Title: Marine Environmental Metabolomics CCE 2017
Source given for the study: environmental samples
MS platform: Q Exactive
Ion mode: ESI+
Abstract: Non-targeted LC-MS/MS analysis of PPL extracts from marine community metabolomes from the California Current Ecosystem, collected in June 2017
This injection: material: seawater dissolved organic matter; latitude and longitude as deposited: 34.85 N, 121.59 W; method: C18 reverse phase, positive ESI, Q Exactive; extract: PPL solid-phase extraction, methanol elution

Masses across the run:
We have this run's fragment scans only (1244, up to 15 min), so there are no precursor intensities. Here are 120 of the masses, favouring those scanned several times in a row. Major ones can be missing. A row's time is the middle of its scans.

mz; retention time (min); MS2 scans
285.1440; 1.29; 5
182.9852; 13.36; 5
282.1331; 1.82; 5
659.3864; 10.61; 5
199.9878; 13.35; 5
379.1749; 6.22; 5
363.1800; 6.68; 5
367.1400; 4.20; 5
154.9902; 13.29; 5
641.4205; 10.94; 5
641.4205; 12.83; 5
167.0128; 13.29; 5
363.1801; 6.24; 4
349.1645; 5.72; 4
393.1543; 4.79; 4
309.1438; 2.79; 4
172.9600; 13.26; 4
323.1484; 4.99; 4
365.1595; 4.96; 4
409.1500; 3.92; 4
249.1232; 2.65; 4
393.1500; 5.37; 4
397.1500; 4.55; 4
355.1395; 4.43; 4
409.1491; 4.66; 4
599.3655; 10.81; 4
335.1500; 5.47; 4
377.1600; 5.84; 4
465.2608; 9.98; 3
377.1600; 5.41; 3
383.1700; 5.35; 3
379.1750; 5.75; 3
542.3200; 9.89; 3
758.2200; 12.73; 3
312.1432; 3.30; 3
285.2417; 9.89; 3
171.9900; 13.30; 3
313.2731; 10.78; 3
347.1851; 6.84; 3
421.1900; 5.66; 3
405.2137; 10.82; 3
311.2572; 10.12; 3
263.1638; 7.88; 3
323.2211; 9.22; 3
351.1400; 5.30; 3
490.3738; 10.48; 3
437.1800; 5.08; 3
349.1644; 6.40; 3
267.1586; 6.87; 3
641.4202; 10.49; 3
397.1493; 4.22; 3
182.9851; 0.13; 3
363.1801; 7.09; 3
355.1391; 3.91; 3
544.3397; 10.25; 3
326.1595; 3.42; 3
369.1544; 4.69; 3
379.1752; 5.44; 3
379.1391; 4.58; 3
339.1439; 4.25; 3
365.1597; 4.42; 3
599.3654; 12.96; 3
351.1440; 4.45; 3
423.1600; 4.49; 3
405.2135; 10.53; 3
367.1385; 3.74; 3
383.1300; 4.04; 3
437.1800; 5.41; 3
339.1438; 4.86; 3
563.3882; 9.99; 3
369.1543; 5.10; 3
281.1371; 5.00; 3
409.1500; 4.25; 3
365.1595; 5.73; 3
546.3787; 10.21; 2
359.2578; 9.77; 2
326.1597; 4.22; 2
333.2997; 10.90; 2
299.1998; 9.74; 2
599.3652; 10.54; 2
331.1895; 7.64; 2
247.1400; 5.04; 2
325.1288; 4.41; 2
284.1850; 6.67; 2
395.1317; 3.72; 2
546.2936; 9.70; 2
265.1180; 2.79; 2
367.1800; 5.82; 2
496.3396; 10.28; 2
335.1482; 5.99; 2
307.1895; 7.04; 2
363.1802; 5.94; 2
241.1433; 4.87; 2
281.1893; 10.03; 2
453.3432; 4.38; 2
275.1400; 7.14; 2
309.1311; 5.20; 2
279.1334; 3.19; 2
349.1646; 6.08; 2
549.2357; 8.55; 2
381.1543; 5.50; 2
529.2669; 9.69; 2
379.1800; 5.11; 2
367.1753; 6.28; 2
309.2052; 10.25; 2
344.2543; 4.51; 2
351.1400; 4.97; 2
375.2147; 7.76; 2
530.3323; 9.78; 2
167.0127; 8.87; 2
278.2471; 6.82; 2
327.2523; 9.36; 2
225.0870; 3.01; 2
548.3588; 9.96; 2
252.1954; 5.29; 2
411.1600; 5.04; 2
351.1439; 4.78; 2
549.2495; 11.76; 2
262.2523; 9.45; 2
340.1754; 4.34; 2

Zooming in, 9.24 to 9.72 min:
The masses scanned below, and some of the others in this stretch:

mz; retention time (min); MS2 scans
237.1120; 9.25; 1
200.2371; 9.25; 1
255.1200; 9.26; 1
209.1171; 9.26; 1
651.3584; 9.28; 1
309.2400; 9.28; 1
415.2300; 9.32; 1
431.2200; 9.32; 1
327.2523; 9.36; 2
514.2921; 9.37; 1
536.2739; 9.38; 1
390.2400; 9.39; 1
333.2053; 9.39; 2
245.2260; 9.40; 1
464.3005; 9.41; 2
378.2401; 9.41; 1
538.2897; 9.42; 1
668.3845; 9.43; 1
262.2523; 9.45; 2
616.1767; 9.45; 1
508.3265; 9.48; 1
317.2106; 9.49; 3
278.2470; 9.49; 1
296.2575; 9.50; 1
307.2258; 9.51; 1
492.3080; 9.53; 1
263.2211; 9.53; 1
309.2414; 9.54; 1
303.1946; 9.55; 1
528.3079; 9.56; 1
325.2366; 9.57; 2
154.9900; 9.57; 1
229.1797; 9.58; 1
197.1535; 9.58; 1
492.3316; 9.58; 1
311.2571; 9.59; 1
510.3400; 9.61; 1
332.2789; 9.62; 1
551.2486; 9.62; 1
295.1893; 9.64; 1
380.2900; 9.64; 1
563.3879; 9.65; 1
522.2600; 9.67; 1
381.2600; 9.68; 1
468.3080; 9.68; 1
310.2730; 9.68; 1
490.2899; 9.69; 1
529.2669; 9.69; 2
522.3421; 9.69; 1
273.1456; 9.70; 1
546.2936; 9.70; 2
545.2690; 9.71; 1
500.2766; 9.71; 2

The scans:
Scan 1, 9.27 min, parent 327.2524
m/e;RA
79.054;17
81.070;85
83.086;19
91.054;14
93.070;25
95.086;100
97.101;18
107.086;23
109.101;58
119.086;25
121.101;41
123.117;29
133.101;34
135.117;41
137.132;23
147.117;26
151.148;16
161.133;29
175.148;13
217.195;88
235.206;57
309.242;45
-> A weak lead: MG 16:2, C19H34O4, [M+H]+.
Fragment ions:
- 309.242 C19H33O3+ (loss of H2O)
- 235.206 C16H27O+ (loss of C3H8O3)
- 217.195 C16H25+
- 175.148 C13H19+
- 161.133 C12H17+
- 151.148 C11H19+ (loss of C8H16O4)
- 147.117 C11H15+
- 137.132 C10H17+ (loss of C9H18O4)
- 135.117 C10H15+ (loss of C9H20O4)
- 123.117 C9H15+
- 121.101 C9H13+
- 119.086 C9H11+
- 109.101 C8H13+
- 107.086 C8H11+
- 97.101 C7H13+
- 95.086 C7H11+
- 93.070 C7H9+
- 91.054 C7H7+
- 83.086 C6H11+
- 81.070 C6H9+
- 79.054 C6H7+

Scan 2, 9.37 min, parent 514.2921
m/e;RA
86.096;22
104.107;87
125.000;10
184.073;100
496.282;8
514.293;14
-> lysophosphatidylcholine; LPC 18:5; C26H44NO7P; [M+H]+.
Fragment ions:
- 514.293 precursor
- 496.282 C26H43NO6P+ (loss of H2O)
- 184.073 C5H15NO4P+
- 125.000 C2H6O4P+
- 104.107 C5H14NO+
- 86.096 C5H12N+

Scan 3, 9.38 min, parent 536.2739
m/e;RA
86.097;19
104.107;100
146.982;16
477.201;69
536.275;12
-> Comes out with scan 2, and the two masses fit one molecule, C26H44NO7P, as [M+H]+ there and [M+Na]+ here. A weak lead: LPC 18:5, C26H44NO7P, [M+Na]+.
Fragment ions:
- 536.275 precursor
- 477.201 C23H35NaO7P+ (loss of C3H9N)
- 146.982 C2H5NaO4P+
- 104.107 C5H14NO+
- 86.097 C5H12N+

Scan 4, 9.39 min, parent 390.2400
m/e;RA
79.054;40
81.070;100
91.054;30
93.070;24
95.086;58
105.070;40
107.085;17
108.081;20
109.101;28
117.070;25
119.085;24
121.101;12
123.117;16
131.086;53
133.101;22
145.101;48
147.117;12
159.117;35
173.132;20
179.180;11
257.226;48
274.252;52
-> Small ions: 173.132 C13H17+, 159.117 C12H15+, 147.117 C11H15+, 131.086 C10H11+, 123.117 C9H15+, 121.101 C9H13+, 119.085 C9H11+, 117.070 C9H9+, 109.101 C8H13+, 108.081 C7H10N+, 107.085 C8H11+, 105.070 C8H9+, 95.086 C7H11+, 93.070 C7H9+, 91.054 C7H7+, 81.070 C6H9+, 79.054 C6H7+. Tentative formulas, best first: C19H37NO5P+ 0.50. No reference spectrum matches.

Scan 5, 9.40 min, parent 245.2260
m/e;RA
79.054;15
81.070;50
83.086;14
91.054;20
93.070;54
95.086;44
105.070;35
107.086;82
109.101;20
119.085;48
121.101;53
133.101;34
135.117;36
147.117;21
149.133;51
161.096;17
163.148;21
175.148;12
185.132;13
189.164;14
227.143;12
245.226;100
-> Composition C18H29+; not identified further.
Fragment ions:
- 245.226 precursor
- 189.164 C14H21+ (loss of C4H8)
- 175.148 C13H19+ (loss of C5H10)
- 163.148 C12H19+ (loss of C6H10)
- 149.133 C11H17+ (loss of C7H12)
- 147.117 C11H15+ (loss of C7H14)
- 135.117 C10H15+ (loss of C8H14)
- 121.101 C9H13+ (loss of C9H16)
- 119.085 C9H11+ (loss of C9H18)
- 109.101 C8H13+ (loss of C10H16)
- 107.086 C8H11+ (loss of C10H18)
- 105.070 C8H9+ (loss of C10H20)
- 95.086 C7H11+ (loss of C11H18)
- 93.070 C7H9+ (loss of C11H20)
- 91.054 C7H7+ (loss of C11H22)
- 83.086 C6H11+ (loss of C12H18)
- 81.070 C6H9+ (loss of C12H20)
- 79.054 C6H7+ (loss of C12H22)

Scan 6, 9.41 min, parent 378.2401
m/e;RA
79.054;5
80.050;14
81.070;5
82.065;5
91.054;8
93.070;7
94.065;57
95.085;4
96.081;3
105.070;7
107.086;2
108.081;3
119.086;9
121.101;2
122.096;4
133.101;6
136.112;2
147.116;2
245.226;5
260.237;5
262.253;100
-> Composition C18H37NO5P+; not identified further.

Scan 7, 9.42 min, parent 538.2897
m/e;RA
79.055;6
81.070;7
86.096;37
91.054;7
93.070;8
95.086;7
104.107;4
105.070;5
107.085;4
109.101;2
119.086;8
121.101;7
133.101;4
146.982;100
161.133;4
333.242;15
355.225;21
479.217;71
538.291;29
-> Ion C26H46NNaO7P+, likely [M+Na]+ of C26H46NO7P; structure open. Class: Glycerophospholipids.
Fragment ions:
- 538.291 precursor
- 479.217 C23H37NaO7P+ (loss of C3H9N)
- 333.242 C21H33O3+
- 161.133 C12H17+
- 146.982 C2H5NaO4P+
- 121.101 C9H13+
- 119.086 C9H11+
- 105.070 C8H9+
- 95.086 C7H11+
- 93.070 C7H9+
- 91.054 C7H7+
- 86.096 C5H12N+
- 81.070 C6H9+
- 79.055 C6H7+

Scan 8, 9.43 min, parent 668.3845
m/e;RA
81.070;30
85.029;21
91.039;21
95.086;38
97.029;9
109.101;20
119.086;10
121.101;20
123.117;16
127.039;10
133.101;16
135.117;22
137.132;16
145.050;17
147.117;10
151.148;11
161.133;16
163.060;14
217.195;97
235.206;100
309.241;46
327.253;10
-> Tentative composition C31H58NO14+.
Fragment ions:
- 327.253 C19H35O4+
- 309.241 C19H33O3+
- 235.206 C16H27O+
- 217.195 C16H25+
- 163.060 C6H11O5+
- 161.133 C12H17+
- 151.148 C11H19+
- 147.117 C11H15+
- 145.050 C6H9O4+
- 137.132 C10H17+
- 135.117 C10H15+
- 127.039 C6H7O3+
- 123.117 C9H15+
- 121.101 C9H13+
- 119.086 C9H11+
- 109.101 C8H13+
- 97.029 C5H5O2+
- 95.086 C7H11+
- 91.039 C3H7O3+
- 85.029 C4H5O2+
- 81.070 C6H9+

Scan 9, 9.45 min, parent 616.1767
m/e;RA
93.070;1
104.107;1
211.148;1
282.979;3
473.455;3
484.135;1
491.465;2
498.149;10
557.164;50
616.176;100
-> Tentative formulas, best first: C28H30N3O13+ 0.12. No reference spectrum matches.

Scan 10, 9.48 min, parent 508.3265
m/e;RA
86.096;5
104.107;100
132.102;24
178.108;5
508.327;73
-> Likely CCC=CCC=CCC=CCC=CCC=CCC(=O)OCC(O)COC(OCC[N+](C)(C)C)C(=O)[O-] or a close isomer (C28H45NO7, [M+H]+).
Fragment ions:
- 508.327 precursor
- 178.108 C7H16NO4+
- 132.102 C6H14NO2+
- 104.107 C5H14NO+
- 86.096 C5H12N+

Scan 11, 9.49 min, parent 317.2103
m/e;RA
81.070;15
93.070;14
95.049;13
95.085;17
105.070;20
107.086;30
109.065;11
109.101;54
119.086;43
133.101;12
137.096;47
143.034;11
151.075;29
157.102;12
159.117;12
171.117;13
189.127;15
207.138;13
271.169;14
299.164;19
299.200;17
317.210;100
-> Composition C20H29O3+; not identified further.
Fragment ions:
- 317.210 precursor
- 299.200 C20H27O2+ (loss of H2O)
- 271.169 C18H23O2+ (loss of C2H6O)
- 207.138 C13H19O2+ (loss of C7H10O)
- 189.127 C13H17O+ (loss of C7H12O2)
- 171.117 C13H15+ (loss of C7H14O3)
- 159.117 C12H15+ (loss of C8H14O3)
- 157.102 C12H13+ (loss of C8H16O3)
- 151.075 C9H11O2+ (loss of C11H18O)
- 137.096 C9H13O+ (loss of C11H16O2)
- 119.086 C9H11+ (loss of C11H18O3)
- 109.101 C8H13+
- 109.065 C7H9O+
- 107.086 C8H11+
- 105.070 C8H9+
- 95.085 C7H11+
- 95.049 C6H7O+
- 93.070 C7H9+
- 81.070 C6H9+

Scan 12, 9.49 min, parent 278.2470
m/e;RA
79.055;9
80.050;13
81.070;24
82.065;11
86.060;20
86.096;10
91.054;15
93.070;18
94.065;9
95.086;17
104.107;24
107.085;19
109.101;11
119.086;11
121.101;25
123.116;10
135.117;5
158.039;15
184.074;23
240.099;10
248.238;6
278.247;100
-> Tentative formulas, best first: C18H32NO+ 0.86. Top candidate: [M+H]+ of C18H31NO. Assuming C18H32NO+: fragments: 248.238 C17H30N+, 135.117 C10H15+, 123.116 C9H15+, 121.101 C9H13+, 119.086 C9H11+, 109.101 C8H13+, 107.085 C8H11+, 104.107 C5H14NO+, 95.086 C7H11+, 94.065 C6H8N+, 93.070 C7H9+, 91.054 C7H7+, 86.096 C5H12N+, 86.060 C4H8NO+, 82.065 C5H8N+, 81.070 C6H9+, 80.050 C5H6N+, 79.055 C6H7+. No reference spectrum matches.

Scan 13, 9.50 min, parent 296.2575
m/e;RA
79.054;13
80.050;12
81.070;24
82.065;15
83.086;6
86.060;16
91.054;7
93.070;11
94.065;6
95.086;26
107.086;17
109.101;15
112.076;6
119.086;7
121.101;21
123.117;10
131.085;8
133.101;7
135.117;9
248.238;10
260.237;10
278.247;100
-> A weak lead: SPB 18:3;O2, C18H33NO2, [M+H]+.
Fragment ions:
- 278.247 C18H32NO+ (loss of H2O)
- 260.237 C18H30N+ (loss of 2 H2O)
- 248.238 C17H30N+ (loss of CH4O2)
- 135.117 C10H15+ (loss of C8H19NO2)
- 131.085 C10H11+
- 123.117 C9H15+ (loss of C9H19NO2)
- 121.101 C9H13+ (loss of C9H21NO2)
- 119.086 C9H11+
- 112.076 C6H10NO+ (loss of C12H24O)
- 109.101 C8H13+ (loss of C10H21NO2)
- 107.086 C8H11+ (loss of C10H23NO2)
- 95.086 C7H11+
- 94.065 C6H8N+
- 93.070 C7H9+
- 91.054 C7H7+
- 86.060 C4H8NO+
- 83.086 C6H11+
- 82.065 C5H8N+
- 81.070 C6H9+
- 80.050 C5H6N+
- 79.054 C6H7+

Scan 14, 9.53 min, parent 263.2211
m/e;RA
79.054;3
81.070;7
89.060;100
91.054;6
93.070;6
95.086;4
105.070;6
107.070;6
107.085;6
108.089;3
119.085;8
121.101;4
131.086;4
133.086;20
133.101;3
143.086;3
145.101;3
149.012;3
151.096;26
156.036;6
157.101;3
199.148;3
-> Likely 2-[2-(2-octoxyethoxy)ethoxy]ethanol, CCCCCCCCOCCOCCOCCO (C14H30O4, [M+H]+). Class: Organooxygen compounds.
Fragment ions:
- 151.096 C6H15O4+ (piece *OCCOCCOCCO)
- 119.085 C9H11+
- 107.085 C8H11+
- 107.070 C4H11O3+ (piece *OCCOCCO)
- 105.070 C8H9+
- 93.070 C7H9+
- 91.054 C7H7+
- 81.070 C6H9+
Possible structures for C14H30O4 [M+H]+ (probability):
- 73% 2-[2-(2-octoxyethoxy)ethoxy]ethanol, CCCCCCCCOCCOCCOCCO
- 3% 2-[2-[2-(2-ethylhexoxy)ethoxy]ethoxy]ethanol, CCCCC(CC)COCCOCCOCCO
- 24% something else

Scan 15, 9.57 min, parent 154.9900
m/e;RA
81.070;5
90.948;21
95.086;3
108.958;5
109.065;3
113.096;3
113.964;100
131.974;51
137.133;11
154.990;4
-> Reads as iron adduct ion (FeC4H7N2O+).

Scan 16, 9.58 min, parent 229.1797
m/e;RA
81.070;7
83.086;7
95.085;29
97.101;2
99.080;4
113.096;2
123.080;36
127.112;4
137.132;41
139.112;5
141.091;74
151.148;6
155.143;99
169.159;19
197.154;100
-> Ion C13H25O3+, likely [M+H]+ of C13H24O3; structure open.
Fragment ions:
- 197.154 C12H21O2+ (loss of CH4O)
- 169.159 C11H21O+ (loss of C2H4O2)
- 155.143 C10H19O+ (loss of C3H6O2)
- 151.148 C11H19+ (loss of C2H6O3)
- 141.091 C8H13O2+ (loss of C5H12O)
- 139.112 C9H15O+ (loss of C4H10O2)
- 137.132 C10H17+ (loss of C3H8O3)
- 123.080 C8H11O+
- 95.085 C7H11+ (loss of C6H14O3)
- 83.086 C6H11+ (loss of C7H14O3)
- 81.070 C6H9+ (loss of C7H16O3)

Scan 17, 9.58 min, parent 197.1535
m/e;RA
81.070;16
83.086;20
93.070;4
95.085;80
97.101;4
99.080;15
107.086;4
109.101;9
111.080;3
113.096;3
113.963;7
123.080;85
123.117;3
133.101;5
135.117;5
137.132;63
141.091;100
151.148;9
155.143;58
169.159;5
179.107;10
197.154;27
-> Composition C12H21O2+; not identified further.
Fragment ions:
- 197.154 precursor
- 169.159 C11H21O+ (loss of CO)
- 155.143 C10H19O+ (loss of C2H2O)
- 151.148 C11H19+ (loss of CH2O2)
- 141.091 C8H13O2+ (loss of C4H8)
- 137.132 C10H17+ (loss of C2H4O2)
- 135.117 C10H15+ (loss of C2H6O2)
- 123.080 C8H11O+ (loss of C4H10O)
- 109.101 C8H13+ (loss of C4H8O2)
- 99.080 C6H11O+ (loss of C6H10O)
- 97.101 C7H13+ (loss of C5H8O2)
- 95.085 C7H11+ (loss of C5H10O2)
- 93.070 C7H9+ (loss of C5H12O2)
- 83.086 C6H11+ (loss of C6H10O2)
- 81.070 C6H9+ (loss of C6H12O2)

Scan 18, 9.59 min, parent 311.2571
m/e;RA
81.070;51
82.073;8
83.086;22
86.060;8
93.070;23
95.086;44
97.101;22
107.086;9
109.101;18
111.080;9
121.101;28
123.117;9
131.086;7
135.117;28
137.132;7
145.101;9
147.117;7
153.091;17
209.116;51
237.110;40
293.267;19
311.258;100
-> Composition C19H35O3+; not identified further.
Fragment ions:
- 311.258 precursor
- 153.091 C9H13O2+ (loss of C10H22O)
- 147.117 C11H15+
- 137.132 C10H17+ (loss of C9H18O3)
- 135.117 C10H15+ (loss of C9H20O3)
- 131.086 C10H11+
- 123.117 C9H15+ (loss of C10H20O3)
- 121.101 C9H13+ (loss of C10H22O3)
- 111.080 C7H11O+
- 109.101 C8H13+
- 107.086 C8H11+
- 97.101 C7H13+
- 95.086 C7H11+
- 93.070 C7H9+
- 83.086 C6H11+
- 81.070 C6H9+

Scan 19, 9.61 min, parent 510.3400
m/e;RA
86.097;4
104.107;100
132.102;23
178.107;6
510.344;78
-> Likely LDGCC 18:4, CCC=CCC=CCC=CCC=CCCCCC(=O)OCC(O)COC(OCC[N+](C)(C)C)C(=O)[O-] or a close isomer (C28H47NO7, [M+H]+). Class: Fatty Acyls.
Fragment ions:
- 510.344 precursor
- 178.107 C7H16NO4+
- 132.102 C6H14NO2+
- 104.107 C5H14NO+
- 86.097 C5H12N+

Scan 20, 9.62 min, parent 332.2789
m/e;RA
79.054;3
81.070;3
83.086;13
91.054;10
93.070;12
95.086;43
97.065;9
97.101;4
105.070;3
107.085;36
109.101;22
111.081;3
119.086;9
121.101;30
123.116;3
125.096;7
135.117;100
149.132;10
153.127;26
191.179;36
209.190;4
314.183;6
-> Ion C18H38NO4+, likely [M+NH4]+ of C18H34O4; structure open.
Fragment ions:
- 153.127 C10H17O+
- 149.132 C11H17+
- 135.117 C10H15+
- 125.096 C8H13O+
- 121.101 C9H13+
- 119.086 C9H11+
- 109.101 C8H13+
- 107.085 C8H11+
- 97.065 C6H9O+
- 95.086 C7H11+
- 93.070 C7H9+
- 91.054 C7H7+
- 83.086 C6H11+
Possible structures for C18H34O4 [M+NH4]+ (probability):
- 29% CC(C)CC(C)(C#CC(C)(CC(C)C)OCCO)OCCO
- 71% something else

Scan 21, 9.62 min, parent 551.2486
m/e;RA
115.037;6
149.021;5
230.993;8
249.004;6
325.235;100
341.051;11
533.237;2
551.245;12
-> Probably SQMG 14:0, C23H44O11S, as [M+Na]+.
Fragment ions:
- 551.245 precursor
- 341.051 C9H18NaO10S+
- 325.235 C17H34NaO4+
- 115.037 C3H8NaO3+

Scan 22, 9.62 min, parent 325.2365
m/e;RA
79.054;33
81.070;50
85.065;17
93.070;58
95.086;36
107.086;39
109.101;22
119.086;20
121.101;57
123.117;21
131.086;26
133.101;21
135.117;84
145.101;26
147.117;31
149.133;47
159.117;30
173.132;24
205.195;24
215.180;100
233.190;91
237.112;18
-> Composition C19H33O4+; not identified further.
Fragment ions:
- 233.190 C16H25O+ (loss of C3H8O3)
- 215.180 C16H23+
- 205.195 C15H25+ (loss of C4H8O4)
- 173.132 C13H17+
- 159.117 C12H15+
- 149.133 C11H17+ (loss of C8H16O4)
- 147.117 C11H15+ (loss of C8H18O4)
- 135.117 C10H15+ (loss of C9H18O4)
- 131.086 C10H11+
- 123.117 C9H15+
- 121.101 C9H13+
- 119.086 C9H11+
- 109.101 C8H13+
- 107.086 C8H11+
- 95.086 C7H11+
- 93.070 C7H9+
- 85.065 C5H9O+
- 81.070 C6H9+
- 79.054 C6H7+

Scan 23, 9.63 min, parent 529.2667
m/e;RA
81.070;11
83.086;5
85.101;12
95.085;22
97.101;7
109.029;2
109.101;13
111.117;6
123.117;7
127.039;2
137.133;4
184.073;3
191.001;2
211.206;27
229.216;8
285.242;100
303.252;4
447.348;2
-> Comes out with scan 21, and together they fit one molecule, C23H44O11S, as [M+Na]+ there and [M+H]+ here. Probably SQMG 14:0, C23H44O11S, as [M+H]+.
Fragment ions:
- 285.242 C17H33O3+
- 229.216 C14H29O2+
- 211.206 C14H27O+
- 123.117 C9H15+
- 111.117 C8H15+
- 109.101 C8H13+
- 97.101 C7H13+
- 95.085 C7H11+
- 85.101 C6H13+
- 83.086 C6H11+
- 81.070 C6H9+

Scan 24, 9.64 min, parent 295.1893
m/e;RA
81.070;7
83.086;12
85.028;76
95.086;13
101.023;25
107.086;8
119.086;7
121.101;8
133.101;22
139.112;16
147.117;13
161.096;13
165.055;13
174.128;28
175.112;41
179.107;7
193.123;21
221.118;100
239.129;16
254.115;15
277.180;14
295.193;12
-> Ion C17H27O4+, likely [M+H]+ of C17H26O4; structure open.
Fragment ions:
- 295.193 precursor
- 277.180 C17H25O3+ (loss of H2O)
- 239.129 C13H19O4+ (loss of C4H8)
- 221.118 C13H17O3+ (loss of C4H10O)
- 193.123 C12H17O2+ (loss of C5H10O2)
- 179.107 C11H15O2+ (loss of C6H12O2)
- 175.112 C12H15O+ (loss of C5H12O3)
- 165.055 C9H9O3+ (loss of C8H18O)
- 161.096 C11H13O+ (loss of C6H14O3)
- 147.117 C11H15+ (loss of C6H12O4)
- 139.112 C9H15O+ (loss of C8H12O3)
- 121.101 C9H13+ (loss of C8H14O4)
- 119.086 C9H11+ (loss of C8H16O4)
- 107.086 C8H11+ (loss of C9H16O4)
- 101.023 C4H5O3+ (loss of C13H22O)
- 95.086 C7H11+
- 85.028 C4H5O2+
- 83.086 C6H11+
- 81.070 C6H9+

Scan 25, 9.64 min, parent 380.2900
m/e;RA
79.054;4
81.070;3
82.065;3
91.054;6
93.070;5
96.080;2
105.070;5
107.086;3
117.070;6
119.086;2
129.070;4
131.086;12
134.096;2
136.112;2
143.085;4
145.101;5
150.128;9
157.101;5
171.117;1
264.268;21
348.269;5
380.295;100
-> Tentative formulas, best first: C21H38N3O3+ 0.73. Top candidate: [M+H]+ of C21H37N3O3. Assuming C21H38N3O3+: fragment formulas: 264.268 C18H34N+, 171.117 C13H15+, 157.101 C12H13+, 150.128 C10H16N+, 143.085 C11H11+, 136.112 C9H14N+, 134.096 C9H12N+, 131.086 C10H11+, 129.070 C10H9+, 119.086 C9H11+, 117.070 C9H9+, 107.086 C8H11+, 105.070 C8H9+, 96.080 C6H10N+, 93.070 C7H9+, 91.054 C7H7+, 82.065 C5H8N+, 81.070 C6H9+, 79.054 C6H7+. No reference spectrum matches.

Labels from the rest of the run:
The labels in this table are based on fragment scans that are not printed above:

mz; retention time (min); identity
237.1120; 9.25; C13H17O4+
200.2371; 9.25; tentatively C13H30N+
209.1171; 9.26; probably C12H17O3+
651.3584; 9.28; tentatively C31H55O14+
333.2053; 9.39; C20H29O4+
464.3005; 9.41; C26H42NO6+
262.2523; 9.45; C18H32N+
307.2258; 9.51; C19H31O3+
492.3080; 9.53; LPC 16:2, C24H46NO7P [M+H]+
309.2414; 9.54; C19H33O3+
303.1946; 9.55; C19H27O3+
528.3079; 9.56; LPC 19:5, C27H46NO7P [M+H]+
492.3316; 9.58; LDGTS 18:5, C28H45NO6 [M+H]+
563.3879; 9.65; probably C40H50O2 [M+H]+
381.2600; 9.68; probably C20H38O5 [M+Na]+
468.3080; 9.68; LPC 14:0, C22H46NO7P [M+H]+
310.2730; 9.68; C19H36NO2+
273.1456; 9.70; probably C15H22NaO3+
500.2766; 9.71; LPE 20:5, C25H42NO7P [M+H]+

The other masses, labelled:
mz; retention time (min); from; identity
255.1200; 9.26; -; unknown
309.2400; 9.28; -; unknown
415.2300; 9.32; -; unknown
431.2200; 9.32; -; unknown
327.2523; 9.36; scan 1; tentatively MG 16:2, C19H34O4 [M+H]+
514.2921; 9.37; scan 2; LPC 18:5, C26H44NO7P [M+H]+
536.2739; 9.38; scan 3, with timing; probably [M+Na]+ of the molecule that gives 514.2921 (LPC 18:5)
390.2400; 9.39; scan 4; unknown
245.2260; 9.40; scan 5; C18H29+
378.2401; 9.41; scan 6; probably C18H37NO5P+
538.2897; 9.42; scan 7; probably C26H46NO7P [M+Na]+
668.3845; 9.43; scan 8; tentatively C31H58NO14+
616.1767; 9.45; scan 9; unknown
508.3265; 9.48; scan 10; likely CCC=CCC=CCC=CCC=CCC=CCC(=O)OCC(O)COC(OCC[N+](C)(C)C)C(=O)[O-] or an isomer, C28H45NO7 [M+H]+
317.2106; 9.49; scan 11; C20H29O3+
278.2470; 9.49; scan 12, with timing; probably [M+H-H2O]+ of the molecule that gives 296.2575 (tentatively SPB 18:3;O2)
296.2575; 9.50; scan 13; tentatively SPB 18:3;O2, C18H33NO2 [M+H]+
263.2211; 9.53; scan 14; likely 2-[2-(2-octoxyethoxy)ethoxy]ethanol, C14H30O4 [M+H]+, usually a lab contaminant
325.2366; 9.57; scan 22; C19H33O4+
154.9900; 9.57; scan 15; probably an iron adduct ion
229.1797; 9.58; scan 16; probably C13H24O3 [M+H]+
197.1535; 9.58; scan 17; C12H21O2+
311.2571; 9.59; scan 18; C19H35O3+
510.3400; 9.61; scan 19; likely LDGCC 18:4 or an isomer, C28H47NO7 [M+H]+
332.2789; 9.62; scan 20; probably C18H34O4 [M+NH4]+
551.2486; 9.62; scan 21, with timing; probably [M+Na]+ of the molecule that gives 529.2669 (likely SQMG 14:0)
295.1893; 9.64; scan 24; probably C17H26O4 [M+H]+
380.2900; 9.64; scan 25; unknown
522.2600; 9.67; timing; probably [M+Na]+ of the molecule that gives 500.2766 (LPE 20:5)
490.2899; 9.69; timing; probably [M+Na]+ of the molecule that gives 468.3080 (LPC 14:0)
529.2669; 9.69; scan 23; likely SQMG 14:0, C23H44O11S [M+H]+
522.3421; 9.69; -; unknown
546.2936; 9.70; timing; probably [M+NH4]+ of the molecule that gives 529.2669 (likely SQMG 14:0)
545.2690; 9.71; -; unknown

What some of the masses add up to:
- At 9.37 min, 2 masses probably come from one molecule, LPC 18:5 (C26H44NO7P): 514.2921 [M+H]+ and 536.2739 [M+Na]+.
- At 9.50 min, 2 masses probably come from one molecule, tentatively SPB 18:3;O2 (C18H33NO2): 296.2575 [M+H]+ and 278.2470 [M+H-H2O]+.
- At 9.68 min, 2 masses probably come from one molecule, LPC 14:0 (C22H46NO7P): 468.3080 [M+H]+ and 490.2899 [M+Na]+.
- At 9.69 min, 3 masses probably come from one molecule, likely SQMG 14:0 (C23H44O11S): 529.2669 [M+H]+, 551.2486 [M+Na]+ and 546.2936 [M+NH4]+.
- At 9.71 min, 2 masses probably come from one molecule, LPE 20:5 (C25H42NO7P): 500.2766 [M+H]+ and 522.2600 [M+Na]+.